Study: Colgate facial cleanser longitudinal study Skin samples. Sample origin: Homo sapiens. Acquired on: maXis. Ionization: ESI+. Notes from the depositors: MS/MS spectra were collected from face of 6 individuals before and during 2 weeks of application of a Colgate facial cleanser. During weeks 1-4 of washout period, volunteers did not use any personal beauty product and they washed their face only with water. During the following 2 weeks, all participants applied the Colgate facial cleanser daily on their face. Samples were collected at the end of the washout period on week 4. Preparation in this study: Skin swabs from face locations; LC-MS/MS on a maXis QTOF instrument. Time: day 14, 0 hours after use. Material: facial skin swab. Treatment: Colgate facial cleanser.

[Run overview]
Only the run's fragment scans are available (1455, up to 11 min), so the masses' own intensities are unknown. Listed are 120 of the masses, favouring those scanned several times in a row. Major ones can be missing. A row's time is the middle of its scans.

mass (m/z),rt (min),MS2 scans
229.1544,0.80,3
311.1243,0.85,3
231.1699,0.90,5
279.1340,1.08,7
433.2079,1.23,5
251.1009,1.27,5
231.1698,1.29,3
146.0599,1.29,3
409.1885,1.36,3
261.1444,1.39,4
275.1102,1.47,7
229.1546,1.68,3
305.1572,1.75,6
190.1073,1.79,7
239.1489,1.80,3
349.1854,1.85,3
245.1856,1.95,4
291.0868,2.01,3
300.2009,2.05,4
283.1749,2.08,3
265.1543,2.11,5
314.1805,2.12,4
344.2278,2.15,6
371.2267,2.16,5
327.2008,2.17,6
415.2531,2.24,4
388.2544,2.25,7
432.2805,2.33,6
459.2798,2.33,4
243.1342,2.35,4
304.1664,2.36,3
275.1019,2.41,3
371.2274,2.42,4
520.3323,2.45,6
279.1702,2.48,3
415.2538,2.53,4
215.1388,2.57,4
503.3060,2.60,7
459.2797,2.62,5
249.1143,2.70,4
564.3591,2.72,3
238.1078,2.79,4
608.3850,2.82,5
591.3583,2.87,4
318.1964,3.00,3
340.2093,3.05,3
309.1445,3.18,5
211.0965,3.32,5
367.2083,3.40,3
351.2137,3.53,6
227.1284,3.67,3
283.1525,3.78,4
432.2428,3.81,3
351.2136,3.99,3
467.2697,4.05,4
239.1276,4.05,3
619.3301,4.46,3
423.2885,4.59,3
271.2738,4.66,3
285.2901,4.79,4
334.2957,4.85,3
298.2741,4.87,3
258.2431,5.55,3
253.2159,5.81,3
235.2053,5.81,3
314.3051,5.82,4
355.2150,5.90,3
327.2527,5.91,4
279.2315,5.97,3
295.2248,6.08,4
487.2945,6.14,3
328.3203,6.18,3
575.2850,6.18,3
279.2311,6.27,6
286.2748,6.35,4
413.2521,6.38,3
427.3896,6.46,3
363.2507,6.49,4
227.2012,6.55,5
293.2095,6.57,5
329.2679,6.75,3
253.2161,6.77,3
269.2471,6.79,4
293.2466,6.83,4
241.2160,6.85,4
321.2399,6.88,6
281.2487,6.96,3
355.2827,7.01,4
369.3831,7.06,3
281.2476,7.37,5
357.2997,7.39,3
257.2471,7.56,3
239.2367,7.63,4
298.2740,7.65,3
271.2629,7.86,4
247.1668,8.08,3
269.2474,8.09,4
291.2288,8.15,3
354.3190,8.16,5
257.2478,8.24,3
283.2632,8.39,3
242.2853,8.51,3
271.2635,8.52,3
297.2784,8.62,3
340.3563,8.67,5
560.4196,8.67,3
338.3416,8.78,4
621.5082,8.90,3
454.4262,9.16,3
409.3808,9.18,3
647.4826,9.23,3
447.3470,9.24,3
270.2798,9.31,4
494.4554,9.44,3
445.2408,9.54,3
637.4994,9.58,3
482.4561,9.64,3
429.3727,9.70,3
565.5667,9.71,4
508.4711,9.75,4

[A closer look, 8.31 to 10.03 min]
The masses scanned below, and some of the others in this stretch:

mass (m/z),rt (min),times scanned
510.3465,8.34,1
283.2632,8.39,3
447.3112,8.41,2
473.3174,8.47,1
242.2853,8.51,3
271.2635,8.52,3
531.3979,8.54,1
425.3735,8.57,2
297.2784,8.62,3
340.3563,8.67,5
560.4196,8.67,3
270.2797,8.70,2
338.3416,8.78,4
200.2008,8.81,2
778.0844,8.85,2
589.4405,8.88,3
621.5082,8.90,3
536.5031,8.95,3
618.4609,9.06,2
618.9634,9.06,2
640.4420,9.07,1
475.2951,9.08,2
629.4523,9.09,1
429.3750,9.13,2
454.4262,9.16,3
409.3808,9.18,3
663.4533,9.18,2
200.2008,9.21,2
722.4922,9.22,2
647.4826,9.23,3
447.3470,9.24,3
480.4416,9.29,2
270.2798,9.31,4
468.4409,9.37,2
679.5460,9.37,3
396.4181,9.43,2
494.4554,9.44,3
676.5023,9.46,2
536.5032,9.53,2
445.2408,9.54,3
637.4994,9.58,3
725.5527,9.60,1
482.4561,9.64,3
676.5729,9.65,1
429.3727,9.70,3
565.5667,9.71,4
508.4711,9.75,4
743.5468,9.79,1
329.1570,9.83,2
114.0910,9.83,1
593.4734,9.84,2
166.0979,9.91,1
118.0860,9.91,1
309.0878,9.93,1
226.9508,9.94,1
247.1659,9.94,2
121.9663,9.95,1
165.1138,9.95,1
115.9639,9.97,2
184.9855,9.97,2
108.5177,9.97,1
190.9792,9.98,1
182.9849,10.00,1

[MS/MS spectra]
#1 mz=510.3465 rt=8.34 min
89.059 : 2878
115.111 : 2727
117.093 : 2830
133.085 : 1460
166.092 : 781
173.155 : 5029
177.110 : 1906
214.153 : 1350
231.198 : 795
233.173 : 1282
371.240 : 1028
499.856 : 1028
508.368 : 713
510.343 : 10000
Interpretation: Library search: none. Formula: undetermined. Fragments with one fitting formula: 89.059 C4H9O2+.

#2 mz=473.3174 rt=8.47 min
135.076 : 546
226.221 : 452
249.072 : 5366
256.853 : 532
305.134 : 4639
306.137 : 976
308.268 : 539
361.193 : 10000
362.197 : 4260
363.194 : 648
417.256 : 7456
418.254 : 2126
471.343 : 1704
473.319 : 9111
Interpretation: C29H46O3P+; most likely C29H45O3P as [M+H]+. No structure assigned.
Chance of each structure for C29H45O3P [M+H]+: 0.25 CC(C)(C)c1ccc(OP(C)(=O)Oc2ccc(C(C)(C)C)cc2C(C)(C)C)c(C(C)(C)C)c1; 0.14 bis(2,4-ditert-butylphenyl) methyl phosphite, COP(Oc1ccc(C(C)(C)C)cc1C(C)(C)C)Oc1ccc(C(C)(C)C)cc1C(C)(C)C; 0.11 Cc1cc(C(C)(C)C)c(OP(O)Oc2ccc(C(C)(C)C)cc2C(C)(C)C)c(C(C)(C)C)c1; 0.50 none of these
Assigned peaks: 473.319: C29H46O3P+ (precursor); 417.256: C25H38O3P+ (loss of C4H8); 361.193: C21H30O3P+

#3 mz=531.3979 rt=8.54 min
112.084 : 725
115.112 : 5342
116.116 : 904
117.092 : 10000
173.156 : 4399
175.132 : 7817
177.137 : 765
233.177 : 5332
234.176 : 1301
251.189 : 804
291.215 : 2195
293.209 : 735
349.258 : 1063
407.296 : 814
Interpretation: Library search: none. Formula: undetermined. Fragments with one fitting formula: 117.092 C6H13O2+.

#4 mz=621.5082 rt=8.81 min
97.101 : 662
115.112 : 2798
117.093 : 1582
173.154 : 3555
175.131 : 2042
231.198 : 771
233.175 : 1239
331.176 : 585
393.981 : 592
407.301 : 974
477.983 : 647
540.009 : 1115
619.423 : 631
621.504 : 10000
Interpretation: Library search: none. Formula: undetermined. Fragments with one fitting formula: 173.154 C10H21O2+, 97.101 C7H13+.

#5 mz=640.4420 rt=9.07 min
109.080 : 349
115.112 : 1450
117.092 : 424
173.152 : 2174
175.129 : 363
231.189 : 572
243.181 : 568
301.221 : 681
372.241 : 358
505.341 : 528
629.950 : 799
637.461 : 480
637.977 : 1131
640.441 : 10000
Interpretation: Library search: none. Formula: undetermined. Fragments with one fitting formula: 117.092 C6H13O2+.

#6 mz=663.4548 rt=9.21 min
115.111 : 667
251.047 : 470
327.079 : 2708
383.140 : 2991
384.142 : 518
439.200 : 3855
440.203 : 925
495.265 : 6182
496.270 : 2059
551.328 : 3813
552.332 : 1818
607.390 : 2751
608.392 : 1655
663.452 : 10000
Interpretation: C42H63O4P, seen as [M+H]+. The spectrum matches Tris(2,4-di-tert-butylphenyl)phosphate, CC(C)(C)c1ccc(OP(=O)(Oc2ccc(C(C)(C)C)cc2C(C)(C)C)Oc2ccc(C(C)(C)C)cc2C(C)(C)C)c(C(C)(C)C)c1 (MSI level 2). Compound class: Organic phosphoric acids and derivatives.
Assigned peaks: 663.452: C42H64O4P+ (precursor); 607.390: C38H56O4P+ (loss of C4H8); 551.328: C34H48O4P+; 495.265: C30H40O4P+; 439.200: C26H32O4P+; 383.140: C22H24O4P+

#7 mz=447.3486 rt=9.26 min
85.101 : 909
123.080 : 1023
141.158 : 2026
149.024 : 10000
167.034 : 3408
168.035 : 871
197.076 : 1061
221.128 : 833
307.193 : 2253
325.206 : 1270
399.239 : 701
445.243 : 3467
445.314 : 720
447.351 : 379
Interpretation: C28H47O4+; most likely C28H46O4 as [M+H]+. No structure assigned.
Assigned peaks: 447.351: C28H47O4+ (precursor); 167.034: C8H7O4+; 149.024: C8H5O3+; 123.080: C8H11O+; 85.101: C6H13+

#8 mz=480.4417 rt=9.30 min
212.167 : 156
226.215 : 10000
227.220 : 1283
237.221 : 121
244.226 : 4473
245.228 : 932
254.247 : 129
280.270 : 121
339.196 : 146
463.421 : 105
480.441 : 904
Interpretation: Ion formula C30H58NO3+; adduct and structure open.
Assigned peaks: 244.226: C14H30NO2+; 226.215: C14H28NO+

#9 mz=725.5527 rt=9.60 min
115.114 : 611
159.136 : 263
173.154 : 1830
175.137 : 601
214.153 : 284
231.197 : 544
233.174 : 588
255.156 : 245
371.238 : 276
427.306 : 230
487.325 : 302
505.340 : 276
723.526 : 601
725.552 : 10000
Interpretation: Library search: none. Formula: undetermined.

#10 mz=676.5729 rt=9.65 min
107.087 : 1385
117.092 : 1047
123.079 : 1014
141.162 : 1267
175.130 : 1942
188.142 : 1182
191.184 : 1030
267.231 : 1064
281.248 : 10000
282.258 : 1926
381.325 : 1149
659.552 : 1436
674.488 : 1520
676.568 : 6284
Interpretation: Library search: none. Formula: undetermined. Fragments with one fitting formula: 117.092 C6H13O2+, 107.087 C8H11+.

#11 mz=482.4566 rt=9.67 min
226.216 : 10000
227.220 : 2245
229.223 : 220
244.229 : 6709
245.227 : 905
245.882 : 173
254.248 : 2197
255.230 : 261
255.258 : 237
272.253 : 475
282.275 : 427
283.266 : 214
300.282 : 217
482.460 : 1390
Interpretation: C30H60NO3+; most likely C30H59NO3 as [M+H]+. No structure assigned. Likely class: Fatty Acyls.
Chance of each structure for C30H59NO3 [M+H]+: 0.16 CCCCCCCCCCCCCCCC(=O)OCCNC(=O)CCCCCCCCCCC (in silico); 0.84 none of these
Assigned peaks: 482.460: C30H60NO3+ (precursor); 254.248: C16H32NO+; 245.227: C18H29+; 244.229: C14H30NO2+; 226.216: C14H28NO+

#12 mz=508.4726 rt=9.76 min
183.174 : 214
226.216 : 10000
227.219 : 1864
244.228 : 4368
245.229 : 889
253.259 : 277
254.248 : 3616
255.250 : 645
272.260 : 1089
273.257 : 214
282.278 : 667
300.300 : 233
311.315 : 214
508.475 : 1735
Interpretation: Lipid Cer 32:2;O2 (C32H61NO3, [M+H]+); chains and positions are not fixed.
Assigned peaks: 508.475: C32H62NO3+ (precursor); 282.278: C18H36NO+; 254.248: C16H32NO+; 244.228: C14H30NO2+; 226.216: C14H28NO+

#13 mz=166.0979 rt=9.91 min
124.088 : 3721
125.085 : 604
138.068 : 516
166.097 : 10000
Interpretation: Tentative composition C8H12N3O+. This scan alone may not settle the call.

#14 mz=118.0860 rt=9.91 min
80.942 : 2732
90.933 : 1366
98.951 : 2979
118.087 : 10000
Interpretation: Tentative composition C5H12NO2+. This scan alone may not settle the call.

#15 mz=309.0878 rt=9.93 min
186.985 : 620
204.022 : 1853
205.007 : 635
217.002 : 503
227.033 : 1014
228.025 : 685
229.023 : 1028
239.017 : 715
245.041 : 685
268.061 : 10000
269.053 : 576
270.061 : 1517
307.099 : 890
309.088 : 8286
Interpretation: Tentative composition C17H14ClN4+. This scan alone may not settle the call.
Assigned peaks: 309.088: C17H14ClN4+ (precursor); 268.061: C15H11ClN3+ (loss of C2H3N)

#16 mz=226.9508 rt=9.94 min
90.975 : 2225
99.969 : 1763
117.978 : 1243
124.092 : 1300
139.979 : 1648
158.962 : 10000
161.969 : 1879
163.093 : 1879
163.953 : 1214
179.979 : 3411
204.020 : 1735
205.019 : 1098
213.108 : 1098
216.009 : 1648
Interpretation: Likely salt cluster ion. This scan alone may not settle the call.

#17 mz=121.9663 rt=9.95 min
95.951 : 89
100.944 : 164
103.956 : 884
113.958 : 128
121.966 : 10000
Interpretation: Likely inorganic or metal-containing ion.

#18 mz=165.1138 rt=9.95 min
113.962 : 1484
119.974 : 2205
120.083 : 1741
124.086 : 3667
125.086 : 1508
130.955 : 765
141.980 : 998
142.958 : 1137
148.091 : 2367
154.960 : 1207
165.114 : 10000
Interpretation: Ion formula C8H13N4+; adduct and structure open. This scan alone may not settle the call.

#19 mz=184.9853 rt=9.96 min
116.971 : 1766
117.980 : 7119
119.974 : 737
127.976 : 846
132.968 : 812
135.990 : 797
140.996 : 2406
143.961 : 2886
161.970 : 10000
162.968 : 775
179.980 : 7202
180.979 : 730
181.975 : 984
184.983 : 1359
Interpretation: Likely inorganic or metal-containing ion.

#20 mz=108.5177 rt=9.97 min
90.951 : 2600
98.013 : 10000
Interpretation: Likely inorganic or metal-containing ion. This scan alone may not settle the call.

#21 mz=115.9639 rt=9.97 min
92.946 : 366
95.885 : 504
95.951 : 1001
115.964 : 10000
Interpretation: Likely inorganic or metal-containing ion. This scan alone may not settle the call.

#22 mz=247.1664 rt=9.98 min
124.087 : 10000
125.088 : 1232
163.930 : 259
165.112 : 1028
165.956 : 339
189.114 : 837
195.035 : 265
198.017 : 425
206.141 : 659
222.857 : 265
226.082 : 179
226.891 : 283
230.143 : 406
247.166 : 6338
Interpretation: Tentative composition C12H19N6+.
Assigned peaks: 247.166: C12H19N6+ (precursor); 206.141: C10H16N5+ (loss of C2H3N); 189.114: C10H13N4+ (loss of C2H6N2); 165.112: C8H13N4+ (loss of C4H6N2); 124.087: C6H10N3+

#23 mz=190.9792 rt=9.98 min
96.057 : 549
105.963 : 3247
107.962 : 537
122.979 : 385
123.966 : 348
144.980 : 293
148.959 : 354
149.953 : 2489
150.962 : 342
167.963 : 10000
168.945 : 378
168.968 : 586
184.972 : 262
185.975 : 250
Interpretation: Likely inorganic or metal-containing ion.

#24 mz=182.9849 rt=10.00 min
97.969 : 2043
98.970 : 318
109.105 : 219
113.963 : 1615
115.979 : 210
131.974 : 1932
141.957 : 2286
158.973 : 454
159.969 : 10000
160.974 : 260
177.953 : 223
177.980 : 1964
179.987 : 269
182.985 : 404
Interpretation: Likely inorganic or metal-containing ion.

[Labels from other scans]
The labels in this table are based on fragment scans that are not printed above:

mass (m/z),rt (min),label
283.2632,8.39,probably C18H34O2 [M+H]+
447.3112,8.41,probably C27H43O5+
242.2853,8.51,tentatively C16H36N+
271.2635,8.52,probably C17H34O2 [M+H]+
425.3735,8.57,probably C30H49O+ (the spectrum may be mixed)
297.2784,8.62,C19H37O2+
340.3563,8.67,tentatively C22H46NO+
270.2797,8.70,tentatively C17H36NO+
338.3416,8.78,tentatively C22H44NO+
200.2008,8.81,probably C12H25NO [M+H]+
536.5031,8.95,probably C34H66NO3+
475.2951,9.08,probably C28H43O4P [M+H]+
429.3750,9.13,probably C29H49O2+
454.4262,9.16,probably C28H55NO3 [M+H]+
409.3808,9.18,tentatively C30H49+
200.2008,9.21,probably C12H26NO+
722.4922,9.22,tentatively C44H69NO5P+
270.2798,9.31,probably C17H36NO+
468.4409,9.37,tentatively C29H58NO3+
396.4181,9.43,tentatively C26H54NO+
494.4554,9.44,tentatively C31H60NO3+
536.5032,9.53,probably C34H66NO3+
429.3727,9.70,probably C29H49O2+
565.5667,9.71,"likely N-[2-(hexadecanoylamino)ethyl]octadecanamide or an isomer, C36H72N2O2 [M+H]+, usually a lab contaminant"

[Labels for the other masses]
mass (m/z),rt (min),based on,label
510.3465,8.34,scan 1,unlabelled
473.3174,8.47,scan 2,probably C29H45O3P [M+H]+
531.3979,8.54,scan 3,unlabelled
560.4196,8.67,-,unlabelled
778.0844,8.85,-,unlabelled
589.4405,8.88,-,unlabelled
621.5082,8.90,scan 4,unlabelled
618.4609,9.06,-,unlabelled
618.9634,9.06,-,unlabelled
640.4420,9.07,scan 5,unlabelled
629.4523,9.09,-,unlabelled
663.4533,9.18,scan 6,"putatively Tris(2,4-di-tert-butylphenyl)phosphate, C42H63O4P [M+H]+, usually a lab contaminant"
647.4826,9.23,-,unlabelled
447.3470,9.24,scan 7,probably C28H46O4 [M+H]+
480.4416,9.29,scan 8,C30H58NO3+
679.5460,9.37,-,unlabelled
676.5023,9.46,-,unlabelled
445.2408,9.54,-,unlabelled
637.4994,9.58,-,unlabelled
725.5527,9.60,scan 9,unlabelled
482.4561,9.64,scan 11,probably C30H59NO3 [M+H]+
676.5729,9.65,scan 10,unlabelled
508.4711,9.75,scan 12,"Cer 32:2;O2, C32H61NO3 [M+H]+"
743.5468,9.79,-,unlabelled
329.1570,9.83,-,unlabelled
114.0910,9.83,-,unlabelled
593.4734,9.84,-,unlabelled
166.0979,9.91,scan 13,tentatively C8H12N3O+
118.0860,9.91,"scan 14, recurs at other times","tentatively C5H12NO2+ (perhaps background, or a peak's tail)"
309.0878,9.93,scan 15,tentatively C17H14ClN4+
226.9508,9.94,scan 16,probably a salt cluster ion
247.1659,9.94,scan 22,tentatively C12H19N6+
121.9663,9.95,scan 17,probably an inorganic or metal-containing ion
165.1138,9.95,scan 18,probably C8H13N4+
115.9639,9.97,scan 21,probably an inorganic or metal-containing ion
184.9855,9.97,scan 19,probably an inorganic or metal-containing ion
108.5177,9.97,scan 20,probably an inorganic or metal-containing ion
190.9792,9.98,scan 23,probably an inorganic or metal-containing ion
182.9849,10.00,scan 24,probably an inorganic or metal-containing ion